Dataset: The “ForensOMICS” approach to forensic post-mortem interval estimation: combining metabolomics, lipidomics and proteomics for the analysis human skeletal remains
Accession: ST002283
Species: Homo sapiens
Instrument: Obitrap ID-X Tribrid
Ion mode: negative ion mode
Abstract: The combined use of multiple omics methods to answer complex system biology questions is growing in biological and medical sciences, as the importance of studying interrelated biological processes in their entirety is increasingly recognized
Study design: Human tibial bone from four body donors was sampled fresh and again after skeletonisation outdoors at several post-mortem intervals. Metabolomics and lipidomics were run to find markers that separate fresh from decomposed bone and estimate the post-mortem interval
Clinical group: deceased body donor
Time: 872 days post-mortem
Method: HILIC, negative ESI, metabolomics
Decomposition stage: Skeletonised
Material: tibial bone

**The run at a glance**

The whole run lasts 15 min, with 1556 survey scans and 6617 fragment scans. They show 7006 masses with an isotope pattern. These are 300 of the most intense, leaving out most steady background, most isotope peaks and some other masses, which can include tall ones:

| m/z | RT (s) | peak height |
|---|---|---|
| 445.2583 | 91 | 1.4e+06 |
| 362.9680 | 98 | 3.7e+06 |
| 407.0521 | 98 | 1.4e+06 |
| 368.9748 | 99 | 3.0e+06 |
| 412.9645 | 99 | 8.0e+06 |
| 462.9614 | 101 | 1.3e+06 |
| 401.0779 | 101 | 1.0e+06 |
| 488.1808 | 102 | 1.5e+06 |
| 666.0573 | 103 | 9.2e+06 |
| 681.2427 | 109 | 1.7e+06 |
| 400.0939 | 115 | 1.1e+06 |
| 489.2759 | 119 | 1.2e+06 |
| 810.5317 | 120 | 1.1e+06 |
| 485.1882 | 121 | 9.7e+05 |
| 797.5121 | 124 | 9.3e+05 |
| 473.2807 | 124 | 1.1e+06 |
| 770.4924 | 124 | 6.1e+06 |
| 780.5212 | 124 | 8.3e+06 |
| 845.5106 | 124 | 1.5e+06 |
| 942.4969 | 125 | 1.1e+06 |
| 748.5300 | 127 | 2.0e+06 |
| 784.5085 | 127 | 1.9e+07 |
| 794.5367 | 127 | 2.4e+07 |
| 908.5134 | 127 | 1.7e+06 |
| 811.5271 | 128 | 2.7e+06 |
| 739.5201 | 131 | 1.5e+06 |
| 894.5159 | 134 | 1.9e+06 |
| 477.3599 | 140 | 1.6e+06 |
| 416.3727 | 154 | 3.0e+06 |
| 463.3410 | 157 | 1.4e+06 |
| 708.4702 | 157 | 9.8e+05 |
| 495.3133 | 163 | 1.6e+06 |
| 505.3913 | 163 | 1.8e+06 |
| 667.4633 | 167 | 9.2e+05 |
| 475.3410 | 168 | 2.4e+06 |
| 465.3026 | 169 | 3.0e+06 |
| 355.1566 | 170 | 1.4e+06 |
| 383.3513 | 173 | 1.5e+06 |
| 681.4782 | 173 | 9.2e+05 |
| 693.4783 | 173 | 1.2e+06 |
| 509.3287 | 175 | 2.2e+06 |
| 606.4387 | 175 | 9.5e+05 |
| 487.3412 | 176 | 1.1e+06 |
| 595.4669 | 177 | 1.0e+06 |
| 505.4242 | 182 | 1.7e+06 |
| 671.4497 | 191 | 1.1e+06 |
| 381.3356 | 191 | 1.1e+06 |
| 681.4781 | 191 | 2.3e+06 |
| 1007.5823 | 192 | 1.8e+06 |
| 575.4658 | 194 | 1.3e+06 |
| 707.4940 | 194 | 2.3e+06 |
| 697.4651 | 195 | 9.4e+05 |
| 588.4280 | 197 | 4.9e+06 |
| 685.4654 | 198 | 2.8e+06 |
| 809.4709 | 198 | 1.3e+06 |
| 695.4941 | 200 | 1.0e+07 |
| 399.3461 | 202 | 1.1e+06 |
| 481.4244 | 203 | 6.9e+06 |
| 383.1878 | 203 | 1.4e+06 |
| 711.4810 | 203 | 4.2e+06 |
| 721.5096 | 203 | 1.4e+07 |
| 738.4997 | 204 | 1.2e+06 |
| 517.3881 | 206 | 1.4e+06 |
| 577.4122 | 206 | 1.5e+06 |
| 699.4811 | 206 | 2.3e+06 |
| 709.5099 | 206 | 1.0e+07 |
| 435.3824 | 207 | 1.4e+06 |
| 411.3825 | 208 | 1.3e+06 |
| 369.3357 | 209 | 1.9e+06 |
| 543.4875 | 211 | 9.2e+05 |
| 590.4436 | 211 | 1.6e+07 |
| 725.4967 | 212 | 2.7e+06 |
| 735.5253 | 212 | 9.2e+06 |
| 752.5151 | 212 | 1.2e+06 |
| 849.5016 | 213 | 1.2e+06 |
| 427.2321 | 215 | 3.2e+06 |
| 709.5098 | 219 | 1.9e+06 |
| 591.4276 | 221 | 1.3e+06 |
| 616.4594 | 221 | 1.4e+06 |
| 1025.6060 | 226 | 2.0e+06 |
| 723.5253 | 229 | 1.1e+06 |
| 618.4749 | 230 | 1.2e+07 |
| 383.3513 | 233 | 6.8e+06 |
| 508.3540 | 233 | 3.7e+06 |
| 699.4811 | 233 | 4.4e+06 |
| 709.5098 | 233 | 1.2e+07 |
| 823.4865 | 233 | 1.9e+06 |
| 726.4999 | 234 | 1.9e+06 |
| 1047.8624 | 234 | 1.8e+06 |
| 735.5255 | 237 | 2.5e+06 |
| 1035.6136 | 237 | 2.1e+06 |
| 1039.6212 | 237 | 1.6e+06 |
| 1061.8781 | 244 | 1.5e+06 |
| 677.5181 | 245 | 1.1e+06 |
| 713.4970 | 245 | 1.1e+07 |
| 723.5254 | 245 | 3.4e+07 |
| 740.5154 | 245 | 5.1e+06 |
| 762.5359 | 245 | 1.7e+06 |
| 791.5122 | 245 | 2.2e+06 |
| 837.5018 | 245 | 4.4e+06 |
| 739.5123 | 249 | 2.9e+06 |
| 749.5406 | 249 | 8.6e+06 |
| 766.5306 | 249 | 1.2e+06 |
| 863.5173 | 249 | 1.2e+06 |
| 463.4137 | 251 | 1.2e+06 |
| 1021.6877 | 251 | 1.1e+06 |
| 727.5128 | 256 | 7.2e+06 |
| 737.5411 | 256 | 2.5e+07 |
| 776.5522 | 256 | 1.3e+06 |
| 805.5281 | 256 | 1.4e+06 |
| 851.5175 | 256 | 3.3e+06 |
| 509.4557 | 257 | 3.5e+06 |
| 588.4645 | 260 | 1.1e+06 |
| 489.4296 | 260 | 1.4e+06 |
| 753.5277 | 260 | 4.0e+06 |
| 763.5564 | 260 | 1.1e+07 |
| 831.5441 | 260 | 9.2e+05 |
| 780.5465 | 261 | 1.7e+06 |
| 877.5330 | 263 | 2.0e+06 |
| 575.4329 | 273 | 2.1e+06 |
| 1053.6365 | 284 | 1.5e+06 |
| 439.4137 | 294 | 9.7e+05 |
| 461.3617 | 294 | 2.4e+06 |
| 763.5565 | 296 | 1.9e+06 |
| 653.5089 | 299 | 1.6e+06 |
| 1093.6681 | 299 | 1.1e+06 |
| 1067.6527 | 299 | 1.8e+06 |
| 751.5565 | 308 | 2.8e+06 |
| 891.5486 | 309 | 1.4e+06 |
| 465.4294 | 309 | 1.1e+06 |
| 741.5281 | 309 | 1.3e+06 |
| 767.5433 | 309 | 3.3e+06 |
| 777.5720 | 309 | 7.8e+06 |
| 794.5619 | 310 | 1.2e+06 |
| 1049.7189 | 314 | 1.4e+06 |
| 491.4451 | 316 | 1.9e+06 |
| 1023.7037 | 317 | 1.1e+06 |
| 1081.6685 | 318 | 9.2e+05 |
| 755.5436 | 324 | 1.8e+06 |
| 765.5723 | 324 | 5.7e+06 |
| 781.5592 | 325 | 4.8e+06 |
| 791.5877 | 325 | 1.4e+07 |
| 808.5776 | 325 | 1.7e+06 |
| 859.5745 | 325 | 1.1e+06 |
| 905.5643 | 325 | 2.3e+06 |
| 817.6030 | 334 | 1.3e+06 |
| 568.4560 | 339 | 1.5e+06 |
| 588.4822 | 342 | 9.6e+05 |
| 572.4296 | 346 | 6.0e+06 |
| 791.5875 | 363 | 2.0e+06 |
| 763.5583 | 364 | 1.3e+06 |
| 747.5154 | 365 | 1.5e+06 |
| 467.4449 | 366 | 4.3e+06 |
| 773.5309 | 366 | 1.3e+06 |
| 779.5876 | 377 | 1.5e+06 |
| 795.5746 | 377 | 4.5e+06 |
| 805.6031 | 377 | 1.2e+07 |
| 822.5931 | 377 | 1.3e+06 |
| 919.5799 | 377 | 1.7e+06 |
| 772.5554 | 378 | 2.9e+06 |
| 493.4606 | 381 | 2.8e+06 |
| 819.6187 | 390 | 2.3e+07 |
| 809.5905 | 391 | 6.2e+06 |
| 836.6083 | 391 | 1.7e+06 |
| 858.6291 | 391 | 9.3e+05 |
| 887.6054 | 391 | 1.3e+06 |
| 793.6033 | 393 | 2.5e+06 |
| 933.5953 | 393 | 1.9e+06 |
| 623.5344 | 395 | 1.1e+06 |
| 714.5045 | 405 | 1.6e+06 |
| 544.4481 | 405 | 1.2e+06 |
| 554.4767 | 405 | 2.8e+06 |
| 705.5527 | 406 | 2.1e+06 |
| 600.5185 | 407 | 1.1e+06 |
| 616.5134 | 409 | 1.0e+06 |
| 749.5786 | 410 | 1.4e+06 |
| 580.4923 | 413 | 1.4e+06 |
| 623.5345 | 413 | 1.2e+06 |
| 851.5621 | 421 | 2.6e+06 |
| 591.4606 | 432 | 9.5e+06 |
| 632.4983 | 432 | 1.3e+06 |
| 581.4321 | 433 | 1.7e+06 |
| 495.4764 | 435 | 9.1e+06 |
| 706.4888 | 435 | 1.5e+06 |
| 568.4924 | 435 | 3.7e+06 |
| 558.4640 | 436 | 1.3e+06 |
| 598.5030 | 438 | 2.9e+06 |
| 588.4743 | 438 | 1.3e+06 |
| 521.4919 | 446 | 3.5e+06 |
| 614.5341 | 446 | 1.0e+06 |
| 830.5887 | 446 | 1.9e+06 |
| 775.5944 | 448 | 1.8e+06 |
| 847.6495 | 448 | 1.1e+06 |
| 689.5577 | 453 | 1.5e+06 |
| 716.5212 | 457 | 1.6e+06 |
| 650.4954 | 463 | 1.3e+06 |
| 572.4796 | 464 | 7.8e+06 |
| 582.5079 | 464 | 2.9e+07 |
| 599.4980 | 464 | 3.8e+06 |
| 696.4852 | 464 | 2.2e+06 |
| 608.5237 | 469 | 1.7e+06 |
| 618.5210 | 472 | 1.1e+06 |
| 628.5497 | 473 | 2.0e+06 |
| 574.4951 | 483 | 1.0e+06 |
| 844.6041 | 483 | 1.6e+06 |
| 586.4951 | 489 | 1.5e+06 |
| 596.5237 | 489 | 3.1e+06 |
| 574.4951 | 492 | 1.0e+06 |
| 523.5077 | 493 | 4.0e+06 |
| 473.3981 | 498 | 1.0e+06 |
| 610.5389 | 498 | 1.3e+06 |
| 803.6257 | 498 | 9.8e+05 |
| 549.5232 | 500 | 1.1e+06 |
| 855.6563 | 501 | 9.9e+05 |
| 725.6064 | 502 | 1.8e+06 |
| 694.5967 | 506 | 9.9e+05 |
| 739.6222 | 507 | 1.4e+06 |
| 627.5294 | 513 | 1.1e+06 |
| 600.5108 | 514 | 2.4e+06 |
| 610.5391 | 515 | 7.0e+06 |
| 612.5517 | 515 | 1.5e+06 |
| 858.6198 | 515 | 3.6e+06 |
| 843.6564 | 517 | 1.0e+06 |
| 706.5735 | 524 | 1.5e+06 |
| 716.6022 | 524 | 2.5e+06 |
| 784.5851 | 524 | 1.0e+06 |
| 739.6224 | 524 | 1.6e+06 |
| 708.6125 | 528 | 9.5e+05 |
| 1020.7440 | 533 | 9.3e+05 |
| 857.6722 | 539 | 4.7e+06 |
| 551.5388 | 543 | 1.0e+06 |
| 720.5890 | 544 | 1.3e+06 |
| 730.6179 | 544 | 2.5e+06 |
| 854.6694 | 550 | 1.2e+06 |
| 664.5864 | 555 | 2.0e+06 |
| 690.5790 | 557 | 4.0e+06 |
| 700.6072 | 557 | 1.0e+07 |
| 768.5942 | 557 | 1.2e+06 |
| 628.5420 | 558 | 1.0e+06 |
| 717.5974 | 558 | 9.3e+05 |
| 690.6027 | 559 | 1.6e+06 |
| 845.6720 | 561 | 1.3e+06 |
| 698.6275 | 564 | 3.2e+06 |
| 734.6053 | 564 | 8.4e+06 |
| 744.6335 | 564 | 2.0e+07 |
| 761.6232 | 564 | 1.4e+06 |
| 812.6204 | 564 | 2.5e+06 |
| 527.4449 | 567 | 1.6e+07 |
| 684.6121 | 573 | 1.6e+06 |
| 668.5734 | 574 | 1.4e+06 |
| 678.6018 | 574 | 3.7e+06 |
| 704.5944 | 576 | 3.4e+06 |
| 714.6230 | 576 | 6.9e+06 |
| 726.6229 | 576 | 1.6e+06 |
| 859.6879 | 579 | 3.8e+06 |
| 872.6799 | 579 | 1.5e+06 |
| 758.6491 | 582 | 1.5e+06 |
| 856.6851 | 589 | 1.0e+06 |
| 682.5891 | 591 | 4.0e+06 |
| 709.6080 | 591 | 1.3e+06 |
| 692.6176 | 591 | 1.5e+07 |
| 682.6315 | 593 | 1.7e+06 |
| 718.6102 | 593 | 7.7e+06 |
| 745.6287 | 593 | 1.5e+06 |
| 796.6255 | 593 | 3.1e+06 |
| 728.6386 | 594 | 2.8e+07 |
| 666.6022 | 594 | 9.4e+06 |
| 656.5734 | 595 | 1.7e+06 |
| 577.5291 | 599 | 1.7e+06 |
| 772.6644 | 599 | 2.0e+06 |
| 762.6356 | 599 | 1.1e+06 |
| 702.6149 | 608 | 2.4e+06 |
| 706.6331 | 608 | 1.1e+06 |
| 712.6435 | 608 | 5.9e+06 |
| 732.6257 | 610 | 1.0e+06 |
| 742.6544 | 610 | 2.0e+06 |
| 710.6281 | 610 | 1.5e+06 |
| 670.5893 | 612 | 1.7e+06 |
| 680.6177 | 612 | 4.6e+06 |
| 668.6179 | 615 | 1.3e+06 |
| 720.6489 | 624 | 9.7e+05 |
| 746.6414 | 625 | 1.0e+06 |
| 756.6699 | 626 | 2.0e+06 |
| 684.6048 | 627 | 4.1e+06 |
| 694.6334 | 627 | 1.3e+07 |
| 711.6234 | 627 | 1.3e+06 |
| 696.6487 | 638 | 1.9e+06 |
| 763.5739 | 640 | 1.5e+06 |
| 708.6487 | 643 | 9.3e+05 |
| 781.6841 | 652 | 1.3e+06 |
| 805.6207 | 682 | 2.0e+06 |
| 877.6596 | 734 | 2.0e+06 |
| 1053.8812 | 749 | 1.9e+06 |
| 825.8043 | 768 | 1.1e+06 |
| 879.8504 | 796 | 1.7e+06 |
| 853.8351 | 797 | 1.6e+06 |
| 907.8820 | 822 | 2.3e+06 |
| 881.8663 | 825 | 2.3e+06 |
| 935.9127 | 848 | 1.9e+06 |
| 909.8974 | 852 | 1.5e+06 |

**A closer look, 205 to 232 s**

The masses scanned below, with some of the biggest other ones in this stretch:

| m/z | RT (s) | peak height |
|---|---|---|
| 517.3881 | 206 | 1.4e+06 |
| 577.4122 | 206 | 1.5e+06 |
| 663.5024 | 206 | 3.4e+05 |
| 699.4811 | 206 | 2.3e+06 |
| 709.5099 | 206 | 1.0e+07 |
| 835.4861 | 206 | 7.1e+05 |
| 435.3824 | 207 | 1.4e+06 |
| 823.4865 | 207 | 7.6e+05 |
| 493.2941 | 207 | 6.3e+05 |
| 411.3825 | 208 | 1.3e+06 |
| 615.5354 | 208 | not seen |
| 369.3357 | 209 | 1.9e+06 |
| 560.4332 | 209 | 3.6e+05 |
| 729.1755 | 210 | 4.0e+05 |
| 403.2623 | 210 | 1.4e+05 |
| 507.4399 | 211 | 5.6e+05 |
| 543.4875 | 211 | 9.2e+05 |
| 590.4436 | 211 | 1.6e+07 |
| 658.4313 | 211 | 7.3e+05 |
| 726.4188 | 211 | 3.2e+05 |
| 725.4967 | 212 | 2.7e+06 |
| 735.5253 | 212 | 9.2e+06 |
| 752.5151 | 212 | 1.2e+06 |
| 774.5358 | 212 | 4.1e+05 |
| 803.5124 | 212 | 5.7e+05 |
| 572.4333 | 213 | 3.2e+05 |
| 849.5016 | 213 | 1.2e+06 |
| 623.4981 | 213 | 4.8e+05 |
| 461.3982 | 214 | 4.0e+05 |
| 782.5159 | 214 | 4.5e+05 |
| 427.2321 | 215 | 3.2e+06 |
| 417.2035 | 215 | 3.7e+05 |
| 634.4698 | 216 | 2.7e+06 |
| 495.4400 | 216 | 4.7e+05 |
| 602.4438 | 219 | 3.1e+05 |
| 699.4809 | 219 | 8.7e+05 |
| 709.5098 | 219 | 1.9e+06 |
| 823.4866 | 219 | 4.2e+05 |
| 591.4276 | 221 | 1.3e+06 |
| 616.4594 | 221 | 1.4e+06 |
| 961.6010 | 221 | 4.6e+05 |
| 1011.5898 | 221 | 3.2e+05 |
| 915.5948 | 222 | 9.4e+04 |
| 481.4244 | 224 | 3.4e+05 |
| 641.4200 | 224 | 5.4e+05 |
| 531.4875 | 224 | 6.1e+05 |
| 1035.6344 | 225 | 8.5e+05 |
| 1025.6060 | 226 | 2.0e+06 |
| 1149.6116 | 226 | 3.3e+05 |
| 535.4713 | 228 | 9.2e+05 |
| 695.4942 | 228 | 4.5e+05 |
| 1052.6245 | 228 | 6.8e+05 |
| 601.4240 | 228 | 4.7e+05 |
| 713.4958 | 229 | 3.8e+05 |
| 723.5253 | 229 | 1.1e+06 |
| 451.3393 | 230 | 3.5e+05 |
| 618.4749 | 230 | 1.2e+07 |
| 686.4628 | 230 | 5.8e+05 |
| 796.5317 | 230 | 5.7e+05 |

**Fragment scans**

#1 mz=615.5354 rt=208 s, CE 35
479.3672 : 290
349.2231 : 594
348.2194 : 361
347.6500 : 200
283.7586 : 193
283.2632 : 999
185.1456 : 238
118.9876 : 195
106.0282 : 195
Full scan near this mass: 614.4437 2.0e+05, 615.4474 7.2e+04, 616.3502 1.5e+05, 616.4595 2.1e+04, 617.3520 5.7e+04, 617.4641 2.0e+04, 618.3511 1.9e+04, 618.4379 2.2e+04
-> Ion formula probably C40H71O4-. A better scan would help confirm this.

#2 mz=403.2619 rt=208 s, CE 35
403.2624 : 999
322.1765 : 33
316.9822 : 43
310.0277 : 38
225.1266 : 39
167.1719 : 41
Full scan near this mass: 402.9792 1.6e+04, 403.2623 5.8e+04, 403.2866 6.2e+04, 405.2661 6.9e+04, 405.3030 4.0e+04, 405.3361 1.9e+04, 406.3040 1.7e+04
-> The ion is C28H35O2-. A better scan would help confirm this. The spectrum may be mixed.

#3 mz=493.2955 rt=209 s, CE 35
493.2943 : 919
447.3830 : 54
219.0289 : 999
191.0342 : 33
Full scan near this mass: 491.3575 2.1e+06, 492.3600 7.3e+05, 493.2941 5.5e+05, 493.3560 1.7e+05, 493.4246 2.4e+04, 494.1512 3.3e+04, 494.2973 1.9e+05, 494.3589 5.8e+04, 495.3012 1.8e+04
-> Candidate ion formulas, none certain: C31H41O5-, score 0.15.

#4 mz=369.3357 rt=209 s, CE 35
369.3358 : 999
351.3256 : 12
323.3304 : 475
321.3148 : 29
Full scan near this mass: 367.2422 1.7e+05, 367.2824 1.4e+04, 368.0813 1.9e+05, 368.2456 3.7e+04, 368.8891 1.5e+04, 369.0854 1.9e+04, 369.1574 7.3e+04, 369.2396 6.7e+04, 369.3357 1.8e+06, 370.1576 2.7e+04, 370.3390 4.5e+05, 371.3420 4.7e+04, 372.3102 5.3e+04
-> The ion is C23H45O3-. Class: Fatty Acyls.
Annotated peaks:
  369.3358 C23H45O3- precursor
  323.3304 C22H43O- loss of CH2O2
  321.3148 C22H41O- loss of CH4O2

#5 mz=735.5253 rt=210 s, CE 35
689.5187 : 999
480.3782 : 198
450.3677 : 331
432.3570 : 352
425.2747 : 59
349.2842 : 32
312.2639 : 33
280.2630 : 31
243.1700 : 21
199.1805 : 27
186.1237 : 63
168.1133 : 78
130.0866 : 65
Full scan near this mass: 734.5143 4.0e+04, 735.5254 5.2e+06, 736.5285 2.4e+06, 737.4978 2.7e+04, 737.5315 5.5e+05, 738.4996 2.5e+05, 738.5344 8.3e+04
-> Ion formula probably C40H71N4O8-.
Annotated peaks:
  689.5187 C39H69N4O6- loss of CH2O2
  480.3782 C27H50N3O4-
  450.3677 C26H48N3O3-
  432.3570 C26H46N3O2-
  425.2747 C21H37N4O5-
  186.1237 C8H16N3O2-
  168.1133 C8H14N3O-
  130.0866 C6H12NO2-

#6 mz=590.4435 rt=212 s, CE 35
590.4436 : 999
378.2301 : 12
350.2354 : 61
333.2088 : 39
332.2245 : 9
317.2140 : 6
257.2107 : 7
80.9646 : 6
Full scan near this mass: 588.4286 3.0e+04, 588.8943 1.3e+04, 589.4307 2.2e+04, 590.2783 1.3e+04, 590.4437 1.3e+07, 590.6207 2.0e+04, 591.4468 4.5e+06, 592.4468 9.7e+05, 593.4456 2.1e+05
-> The ion is C32H64NO6S-. Class: Fatty Acyls.
Annotated peaks:
  590.4436 C32H64NO6S- precursor
  378.2301 C18H36NO5S-
  350.2354 C17H36NO4S-
  333.2088 C17H33O4S-
  332.2245 C17H34NO3S-
  317.2140 C17H33O3S-
  257.2107 C15H29O3-
  80.9646 HO3S-

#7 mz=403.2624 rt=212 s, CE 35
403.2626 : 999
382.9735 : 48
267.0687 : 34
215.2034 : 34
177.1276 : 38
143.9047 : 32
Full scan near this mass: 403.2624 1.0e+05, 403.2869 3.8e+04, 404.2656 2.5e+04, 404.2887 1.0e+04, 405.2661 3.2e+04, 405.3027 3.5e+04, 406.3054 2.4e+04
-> The ion is C28H35O2-. A better scan would help confirm this.

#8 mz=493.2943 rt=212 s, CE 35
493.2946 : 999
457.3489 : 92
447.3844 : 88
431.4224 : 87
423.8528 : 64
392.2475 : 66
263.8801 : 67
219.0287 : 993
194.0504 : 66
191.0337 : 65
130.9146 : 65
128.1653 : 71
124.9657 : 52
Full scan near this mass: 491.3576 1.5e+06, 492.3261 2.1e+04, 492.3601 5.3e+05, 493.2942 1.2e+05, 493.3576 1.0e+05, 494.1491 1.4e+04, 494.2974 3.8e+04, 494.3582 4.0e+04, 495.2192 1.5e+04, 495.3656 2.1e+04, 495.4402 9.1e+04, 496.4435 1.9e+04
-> Candidate ion formulas, none certain: C31H41O5-, score 0.36.

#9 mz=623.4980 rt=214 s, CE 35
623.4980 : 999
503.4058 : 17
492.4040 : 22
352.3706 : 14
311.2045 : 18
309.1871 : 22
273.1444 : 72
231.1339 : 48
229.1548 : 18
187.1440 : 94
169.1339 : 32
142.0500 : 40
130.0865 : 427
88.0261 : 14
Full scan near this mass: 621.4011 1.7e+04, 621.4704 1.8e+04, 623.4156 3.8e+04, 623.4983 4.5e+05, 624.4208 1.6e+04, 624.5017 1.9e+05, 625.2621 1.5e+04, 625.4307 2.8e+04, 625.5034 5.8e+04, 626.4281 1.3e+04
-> Level 4: C36H67N2O6-.
Annotated peaks:
  623.4980 C36H67N2O6- precursor
  492.4040 C30H54NO4-
  273.1444 C12H21N2O5-
  231.1339 C10H19N2O4-
  229.1548 C11H21N2O3-
  187.1440 C9H19N2O2-
  169.1339 C9H17N2O-
  142.0500 C6H8NO3-
  130.0865 C6H12NO2-

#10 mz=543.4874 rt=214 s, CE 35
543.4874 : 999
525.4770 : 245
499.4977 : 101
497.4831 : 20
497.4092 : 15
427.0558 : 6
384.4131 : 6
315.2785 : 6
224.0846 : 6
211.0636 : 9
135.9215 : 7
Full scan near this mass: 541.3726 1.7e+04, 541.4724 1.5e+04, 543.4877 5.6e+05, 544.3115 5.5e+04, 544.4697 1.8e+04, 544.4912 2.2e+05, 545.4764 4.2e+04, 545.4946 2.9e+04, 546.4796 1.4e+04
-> Neutral losses: H2O to 525.4770, CO2 to 499.4977. Candidate ion formulas, none certain: C35H63N2O2-, score 0.97. If C35H63N2O2-: fragments: 525.4770 C35H61N2O-, 499.4977 C34H63N2-.

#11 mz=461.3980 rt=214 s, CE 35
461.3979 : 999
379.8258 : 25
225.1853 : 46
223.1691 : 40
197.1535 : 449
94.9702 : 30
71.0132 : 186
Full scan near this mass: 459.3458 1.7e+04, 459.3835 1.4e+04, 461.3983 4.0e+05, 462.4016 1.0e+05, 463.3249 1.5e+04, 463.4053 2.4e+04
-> Ion C30H53O3-, likely [M-H]- of C30H54O3; structure open.
Annotated peaks:
  461.3979 C30H53O3- precursor
  225.1853 C14H25O2-
  223.1691 C14H23O2-
  197.1535 C12H21O2-
  71.0132 C3H3O2-

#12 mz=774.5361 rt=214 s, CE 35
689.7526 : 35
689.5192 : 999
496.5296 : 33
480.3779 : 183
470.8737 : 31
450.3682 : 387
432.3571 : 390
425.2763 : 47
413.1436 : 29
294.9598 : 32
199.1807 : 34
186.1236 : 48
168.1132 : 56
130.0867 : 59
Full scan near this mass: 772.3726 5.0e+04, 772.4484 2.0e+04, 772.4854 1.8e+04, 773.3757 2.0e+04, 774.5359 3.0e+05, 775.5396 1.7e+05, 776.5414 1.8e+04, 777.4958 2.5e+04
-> Not annotated.

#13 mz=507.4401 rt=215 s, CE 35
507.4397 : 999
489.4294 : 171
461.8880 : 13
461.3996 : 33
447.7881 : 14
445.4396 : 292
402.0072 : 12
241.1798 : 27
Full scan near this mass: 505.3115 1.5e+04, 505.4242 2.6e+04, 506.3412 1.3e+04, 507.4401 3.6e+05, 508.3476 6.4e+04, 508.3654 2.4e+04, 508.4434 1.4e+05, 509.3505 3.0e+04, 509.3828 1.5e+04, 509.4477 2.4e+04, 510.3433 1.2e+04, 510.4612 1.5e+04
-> The ion is C32H59O4-.
Annotated peaks:
  507.4397 C32H59O4- precursor
  489.4294 C32H57O3- loss of H2O
  445.4396 C31H57O- loss of CH2O3
  241.1798 C14H25O3-

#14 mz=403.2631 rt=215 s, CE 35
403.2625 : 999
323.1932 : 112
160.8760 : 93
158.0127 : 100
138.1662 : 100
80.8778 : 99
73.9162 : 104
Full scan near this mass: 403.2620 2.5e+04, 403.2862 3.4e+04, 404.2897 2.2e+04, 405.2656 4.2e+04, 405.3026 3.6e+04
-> The ion is C28H35O2-. A better scan would help confirm this. The spectrum may be mixed.

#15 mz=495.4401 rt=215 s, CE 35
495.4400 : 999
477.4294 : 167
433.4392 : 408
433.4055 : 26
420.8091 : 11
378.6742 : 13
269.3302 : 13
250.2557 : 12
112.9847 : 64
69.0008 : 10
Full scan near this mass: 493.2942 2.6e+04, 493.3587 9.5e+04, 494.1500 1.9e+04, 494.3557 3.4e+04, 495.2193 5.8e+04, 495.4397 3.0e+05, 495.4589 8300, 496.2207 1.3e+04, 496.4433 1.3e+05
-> Ion C31H59O4-, likely [M-H]- of C31H60O4; structure open. Class: Fatty Acyls.
Annotated peaks:
  495.4400 C31H59O4- precursor
  477.4294 C31H57O3- loss of H2O
  433.4392 C30H57O- loss of CH2O3

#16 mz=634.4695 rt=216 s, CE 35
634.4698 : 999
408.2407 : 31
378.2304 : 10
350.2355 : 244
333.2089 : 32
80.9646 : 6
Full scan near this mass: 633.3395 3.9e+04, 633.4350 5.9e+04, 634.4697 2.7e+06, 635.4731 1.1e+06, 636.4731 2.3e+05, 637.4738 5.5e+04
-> Ion formula probably C34H68NO7S-. Class: Fatty Acyls.
Annotated peaks:
  634.4698 C34H68NO7S- precursor
  408.2407 C19H38NO6S-
  350.2355 C17H36NO4S-
  333.2089 C17H33O4S-

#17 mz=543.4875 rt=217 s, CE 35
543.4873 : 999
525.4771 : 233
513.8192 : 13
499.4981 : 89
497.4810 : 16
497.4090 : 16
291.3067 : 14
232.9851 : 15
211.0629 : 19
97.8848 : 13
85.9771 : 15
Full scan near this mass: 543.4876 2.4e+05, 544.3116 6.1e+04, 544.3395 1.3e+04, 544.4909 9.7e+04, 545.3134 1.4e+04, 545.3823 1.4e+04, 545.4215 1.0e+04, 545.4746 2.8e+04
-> Neutral losses: H2O to 525.4771, CO2 to 499.4981. Candidate ion formulas, none certain: C35H63N2O2-, score 0.96. If C35H63N2O2-: assigned product ions: 525.4771 C35H61N2O-, 499.4981 C34H63N2-, 497.4810 C34H61N2-.

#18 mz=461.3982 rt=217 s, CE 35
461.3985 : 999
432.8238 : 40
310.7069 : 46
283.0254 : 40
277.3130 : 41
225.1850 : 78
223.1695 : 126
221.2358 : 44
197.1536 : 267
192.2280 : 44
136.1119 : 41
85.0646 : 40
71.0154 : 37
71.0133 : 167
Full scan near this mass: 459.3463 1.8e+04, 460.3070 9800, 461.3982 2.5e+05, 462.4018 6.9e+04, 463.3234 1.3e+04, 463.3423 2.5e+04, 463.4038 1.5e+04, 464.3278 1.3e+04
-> Candidate ion formulas, none certain: C30H53O3-, score 0.84. The first would be C30H54O3 as [M-H]-. If C30H53O3-: peaks explained: 225.1850 C14H25O2-, 223.1695 C14H23O2-, 197.1536 C12H21O2-, 85.0646 C5H9O-, 71.0133 C3H3O2-.

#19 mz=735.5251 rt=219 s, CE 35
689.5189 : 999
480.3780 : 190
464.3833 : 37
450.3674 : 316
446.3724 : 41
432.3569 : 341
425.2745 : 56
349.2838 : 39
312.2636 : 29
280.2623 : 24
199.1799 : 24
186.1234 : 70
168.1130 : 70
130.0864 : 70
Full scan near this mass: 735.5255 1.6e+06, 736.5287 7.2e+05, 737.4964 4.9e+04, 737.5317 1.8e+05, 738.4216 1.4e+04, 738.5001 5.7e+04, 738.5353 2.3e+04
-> Ion formula probably C40H71N4O8-.
Annotated peaks:
  689.5189 C39H69N4O6- loss of CH2O2
  480.3780 C27H50N3O4-
  450.3674 C26H48N3O3-
  446.3724 C27H48N3O2-
  432.3569 C26H46N3O2-
  425.2745 C21H37N4O5-
  186.1234 C8H16N3O2-
  168.1130 C8H14N3O-
  130.0864 C6H12NO2-

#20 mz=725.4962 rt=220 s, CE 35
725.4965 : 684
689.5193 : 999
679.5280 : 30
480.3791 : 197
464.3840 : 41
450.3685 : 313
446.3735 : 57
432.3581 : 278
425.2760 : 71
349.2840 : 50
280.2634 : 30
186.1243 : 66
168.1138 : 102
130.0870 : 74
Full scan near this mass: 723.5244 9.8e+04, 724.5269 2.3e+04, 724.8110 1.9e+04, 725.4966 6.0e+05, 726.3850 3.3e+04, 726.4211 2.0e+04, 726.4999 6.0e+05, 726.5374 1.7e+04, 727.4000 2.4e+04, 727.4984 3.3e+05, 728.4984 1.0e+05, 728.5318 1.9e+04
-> Appears at about the same time as scan 5, and together they fit one molecule, C39H70N4O6, as [M+HCOO]- there and [M+Cl]- here. Without that clue: Neutral losses: HCl to 689.5193.

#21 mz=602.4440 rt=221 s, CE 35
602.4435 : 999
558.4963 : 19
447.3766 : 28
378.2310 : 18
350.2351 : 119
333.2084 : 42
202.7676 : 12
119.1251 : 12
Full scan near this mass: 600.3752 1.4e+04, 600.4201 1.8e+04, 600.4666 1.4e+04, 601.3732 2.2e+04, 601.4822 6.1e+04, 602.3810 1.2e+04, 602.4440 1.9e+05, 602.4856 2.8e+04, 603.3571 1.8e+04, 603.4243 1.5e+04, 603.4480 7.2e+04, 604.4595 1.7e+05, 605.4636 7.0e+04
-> [M-H]- of C33H65NO6S; a weak lead is CCCCCCCCC=CCCCCC(O)C(=O)NC(CS(=O)(=O)O)C(O)CCCCCCCCCCCCCC or something close to it. Class: Fatty Acyls.
Ranked candidates for C33H65NO6S [M-H]-:
  CCCCCCCCC=CCCCCC(O)C(=O)NC(CS(=O)(=O)O)C(O)CCCCCCCCCCCCCC: 0.40
  not listed: 0.60
Annotated peaks:
  602.4435 C33H64NO6S- precursor
  378.2310 C18H36NO5S-
  350.2351 C17H36NO4S-
  333.2084 C17H33O4S-

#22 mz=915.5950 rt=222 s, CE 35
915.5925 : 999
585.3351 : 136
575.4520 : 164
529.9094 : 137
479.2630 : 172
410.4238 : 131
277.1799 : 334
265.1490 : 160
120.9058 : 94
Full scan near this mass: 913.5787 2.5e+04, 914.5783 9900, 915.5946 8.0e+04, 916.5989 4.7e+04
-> Tentatively CC(C)(C)c1cc(CCC(=O)OCC(CO)(COC(=O)CCc2cc(C(C)(C)C)c(O)c(C(C)(C)C)c2)COC(=O)CCc2cc(C(C)(C)C)c(O)c(C(C)(C)C)c2)cc(C(C)(C)C)c1O (C56H84O10, [M-H]-).

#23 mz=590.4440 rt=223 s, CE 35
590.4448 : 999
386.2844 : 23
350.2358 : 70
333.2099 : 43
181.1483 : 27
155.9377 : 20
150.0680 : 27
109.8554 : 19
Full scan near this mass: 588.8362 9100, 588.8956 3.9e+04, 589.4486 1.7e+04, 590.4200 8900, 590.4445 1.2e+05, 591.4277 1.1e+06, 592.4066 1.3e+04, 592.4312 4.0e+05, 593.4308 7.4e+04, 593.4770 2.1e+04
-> Ion formula probably C32H64NO6S-.
Ranked candidates for C32H65NO6S [M-H]-:
  CC(C)CCCCCCCCCCCC(O)C(CS(=O)(=O)O)NC(=O)C(O)CCCCCCCCCCC(C)C: 0.22
  CCCCCCCCCCCCCCC(O)C(CS(=O)(=O)O)NC(=O)C(O)CCCCCCCCCCCCC: 0.05
  not listed: 0.73
Annotated peaks:
  590.4448 C32H64NO6S- precursor
  350.2358 C17H36NO4S-
  150.0680 C9H10O2-•

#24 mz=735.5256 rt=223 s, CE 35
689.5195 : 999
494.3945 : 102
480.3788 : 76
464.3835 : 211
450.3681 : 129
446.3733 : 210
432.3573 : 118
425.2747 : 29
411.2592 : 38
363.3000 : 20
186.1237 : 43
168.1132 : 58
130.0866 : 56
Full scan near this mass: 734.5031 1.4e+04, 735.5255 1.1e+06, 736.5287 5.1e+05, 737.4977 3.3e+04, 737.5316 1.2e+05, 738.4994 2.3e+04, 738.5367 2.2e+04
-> Ion formula probably C40H71N4O8-.
Annotated peaks:
  689.5195 C39H69N4O6- loss of CH2O2
  494.3945 C28H52N3O4-
  480.3788 C27H50N3O4-
  464.3835 C27H50N3O3-
  450.3681 C26H48N3O3-
  446.3733 C27H48N3O2-
  432.3573 C26H46N3O2-
  186.1237 C8H16N3O2-
  168.1132 C8H14N3O-
  130.0866 C6H12NO2-

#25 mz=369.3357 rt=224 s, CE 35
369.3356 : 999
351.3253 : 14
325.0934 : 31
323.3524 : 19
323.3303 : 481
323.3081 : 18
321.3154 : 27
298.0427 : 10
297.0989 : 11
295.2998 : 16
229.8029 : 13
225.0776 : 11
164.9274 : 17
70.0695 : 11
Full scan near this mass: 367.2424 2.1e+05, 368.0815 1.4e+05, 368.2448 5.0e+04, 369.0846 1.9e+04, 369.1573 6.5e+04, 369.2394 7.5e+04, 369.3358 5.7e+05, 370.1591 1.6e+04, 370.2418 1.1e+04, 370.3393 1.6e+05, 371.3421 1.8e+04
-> The ion is C23H45O3-. Class: Fatty Acyls. A better scan would help confirm this.
Annotated peaks:
  369.3356 C23H45O3- precursor
  323.3303 C22H43O- loss of CH2O2
  321.3154 C22H41O- loss of CH4O2

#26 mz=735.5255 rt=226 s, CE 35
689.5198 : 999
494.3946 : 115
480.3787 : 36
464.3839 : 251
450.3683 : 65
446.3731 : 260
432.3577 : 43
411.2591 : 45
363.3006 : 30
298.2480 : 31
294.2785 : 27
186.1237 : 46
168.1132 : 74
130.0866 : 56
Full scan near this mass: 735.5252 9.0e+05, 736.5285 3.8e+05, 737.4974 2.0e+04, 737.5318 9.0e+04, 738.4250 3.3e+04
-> Neutral losses: CH2O2 to 689.5198. Candidate ion formulas, none certain: C40H71N4O8-, score 0.61. If C40H71N4O8-: peaks explained: 689.5198 C39H69N4O6-, 494.3946 C28H52N3O4-, 464.3839 C27H50N3O3-, 450.3683 C26H48N3O3-, 446.3731 C27H48N3O2-, 432.3577 C26H46N3O2-, 411.2591 C20H35N4O5-, 186.1237 C8H16N3O2-, 168.1132 C8H14N3O-, 130.0866 C6H12NO2-.

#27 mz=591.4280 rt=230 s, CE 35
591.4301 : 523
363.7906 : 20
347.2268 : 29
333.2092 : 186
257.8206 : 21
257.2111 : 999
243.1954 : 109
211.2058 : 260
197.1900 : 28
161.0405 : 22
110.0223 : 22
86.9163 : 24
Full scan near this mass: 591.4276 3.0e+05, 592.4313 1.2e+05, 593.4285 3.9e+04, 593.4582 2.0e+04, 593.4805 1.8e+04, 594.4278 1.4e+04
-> Candidate ion formulas, none certain: C32H63O7S-, score 0.90. If C32H63O7S-: assigned product ions: 333.2092 C17H33O4S-, 257.2111 C15H29O3-, 243.1954 C14H27O3-, 211.2058 C14H27O-.

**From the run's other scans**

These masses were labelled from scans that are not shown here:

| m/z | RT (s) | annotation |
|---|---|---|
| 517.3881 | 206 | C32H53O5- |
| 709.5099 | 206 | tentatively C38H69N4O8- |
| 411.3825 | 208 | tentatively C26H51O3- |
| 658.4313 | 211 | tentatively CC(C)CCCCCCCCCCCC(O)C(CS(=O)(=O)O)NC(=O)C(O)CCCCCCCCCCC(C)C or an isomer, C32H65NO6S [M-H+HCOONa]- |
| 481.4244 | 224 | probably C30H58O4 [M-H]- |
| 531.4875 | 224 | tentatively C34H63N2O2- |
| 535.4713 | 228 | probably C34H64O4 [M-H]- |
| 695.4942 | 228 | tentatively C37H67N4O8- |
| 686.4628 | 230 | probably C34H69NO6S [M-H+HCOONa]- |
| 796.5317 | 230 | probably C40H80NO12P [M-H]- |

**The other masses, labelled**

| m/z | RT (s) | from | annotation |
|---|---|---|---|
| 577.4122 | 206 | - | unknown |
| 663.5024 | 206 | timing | probably [M-H]- of the molecule that gives 709.5099 (tentatively C37H68N4O6) |
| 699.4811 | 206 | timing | probably [M+Cl]- of the molecule that gives 709.5099 (tentatively C37H68N4O6) |
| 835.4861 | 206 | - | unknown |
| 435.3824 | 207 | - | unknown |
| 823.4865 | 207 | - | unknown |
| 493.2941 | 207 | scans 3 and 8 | unknown |
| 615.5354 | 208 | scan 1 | tentatively C40H71O4- (not in the survey scan, so doubtful) |
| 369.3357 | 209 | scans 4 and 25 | C23H45O3- |
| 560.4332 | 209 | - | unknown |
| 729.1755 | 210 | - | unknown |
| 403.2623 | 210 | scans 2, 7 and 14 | probably C28H35O2- (the spectrum may be mixed) |
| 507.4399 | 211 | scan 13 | C32H59O4- |
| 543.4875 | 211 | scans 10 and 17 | unknown |
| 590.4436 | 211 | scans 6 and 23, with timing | probably [M-H]- of the molecule that gives 658.4313 (C32H65NO6S) |
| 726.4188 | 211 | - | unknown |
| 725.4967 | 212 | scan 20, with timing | probably [M+Cl]- of the molecule that gives 735.5253 (tentatively C39H70N4O6) |
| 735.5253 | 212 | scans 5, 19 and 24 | tentatively C40H71N4O8-, which with 725.4967, 752.5151 and 803.5124 fits [M+HCOO]- of C39H70N4O6 |
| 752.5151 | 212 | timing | probably [M+NO3]- of the molecule that gives 735.5253 (tentatively C39H70N4O6) |
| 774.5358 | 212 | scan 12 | unknown |
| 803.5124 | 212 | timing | probably [M+HCOO+HCOONa]- of the molecule that gives 735.5253 (tentatively C39H70N4O6) |
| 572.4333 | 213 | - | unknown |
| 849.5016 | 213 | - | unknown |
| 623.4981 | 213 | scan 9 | C36H67N2O6- |
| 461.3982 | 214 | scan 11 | probably C30H54O3 [M-H]- |
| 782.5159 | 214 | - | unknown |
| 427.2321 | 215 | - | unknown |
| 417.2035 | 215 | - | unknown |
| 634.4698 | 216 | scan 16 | tentatively C34H68NO7S- |
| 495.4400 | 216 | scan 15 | probably C31H60O4 [M-H]- |
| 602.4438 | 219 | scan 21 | tentatively CCCCCCCCC=CCCCCC(O)C(=O)NC(CS(=O)(=O)O)C(O)CCCCCCCCCCCCCC or an isomer, C33H65NO6S [M-H]- |
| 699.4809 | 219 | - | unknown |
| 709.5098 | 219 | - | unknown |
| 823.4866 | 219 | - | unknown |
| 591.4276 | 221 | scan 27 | unknown |
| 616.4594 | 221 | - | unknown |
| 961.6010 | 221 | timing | probably [M+HCOO]- of the molecule that gives 915.5948 (C56H84O10), usually a lab contaminant |
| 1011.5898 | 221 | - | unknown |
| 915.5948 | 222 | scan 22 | tentatively CC(C)(C)c1cc(CCC(=O)OCC(CO)(COC(=O)CCc2cc(C(C)(C)C)c(O)c(C(C)(C)C)c2)COC(=O)CCc2cc(C(C)(C)C)c(O)c(C(C)(C)C)c2)cc(C(C)(C)C)c1O, C56H84O10 [M-H]-, usually a lab contaminant |
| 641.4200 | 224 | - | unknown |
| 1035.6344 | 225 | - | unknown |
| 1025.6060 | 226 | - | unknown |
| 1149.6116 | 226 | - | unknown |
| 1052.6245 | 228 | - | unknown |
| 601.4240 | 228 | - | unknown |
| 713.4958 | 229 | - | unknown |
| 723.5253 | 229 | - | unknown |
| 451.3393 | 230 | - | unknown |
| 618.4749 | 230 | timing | probably [M-H]- of the molecule that gives 686.4628 (C34H69NO6S) |

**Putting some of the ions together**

- At 206 s, 3 masses probably come from one molecule, C37H68N4O6: 709.5099 [M+HCOO]-, 663.5024 [M-H]- and 699.4811 [M+Cl]-.
- At 211 s, 2 masses probably come from one molecule, tentatively CC(C)CCCCCCCCCCCC(O)C(CS(=O)(=O)O)NC(=O)C(O)CCCCCCCCCCC(C)C or an isomer (C32H65NO6S): 658.4313 [M-H+HCOONa]- and 590.4436 [M-H]-.
- At 212 s, 4 masses probably come from one molecule, C39H70N4O6: 735.5253 [M+HCOO]-, 725.4967 [M+Cl]-, 752.5151 [M+NO3]- and 803.5124 [M+HCOO+HCOONa]-.
- At 222 s, 2 masses probably come from one molecule, tentatively CC(C)(C)c1cc(CCC(=O)OCC(CO)(COC(=O)CCc2cc(C(C)(C)C)c(O)c(C(C)(C)C)c2)COC(=O)CCc2cc(C(C)(C)C)c(O)c(C(C)(C)C)c2)cc(C(C)(C)C)c1O (C56H84O10), usually a lab contaminant: 915.5948 [M-H]- and 961.6010 [M+HCOO]-.
- At 230 s, 2 masses probably come from one molecule, C34H69NO6S: 686.4628 [M-H+HCOONa]- and 618.4749 [M-H]-.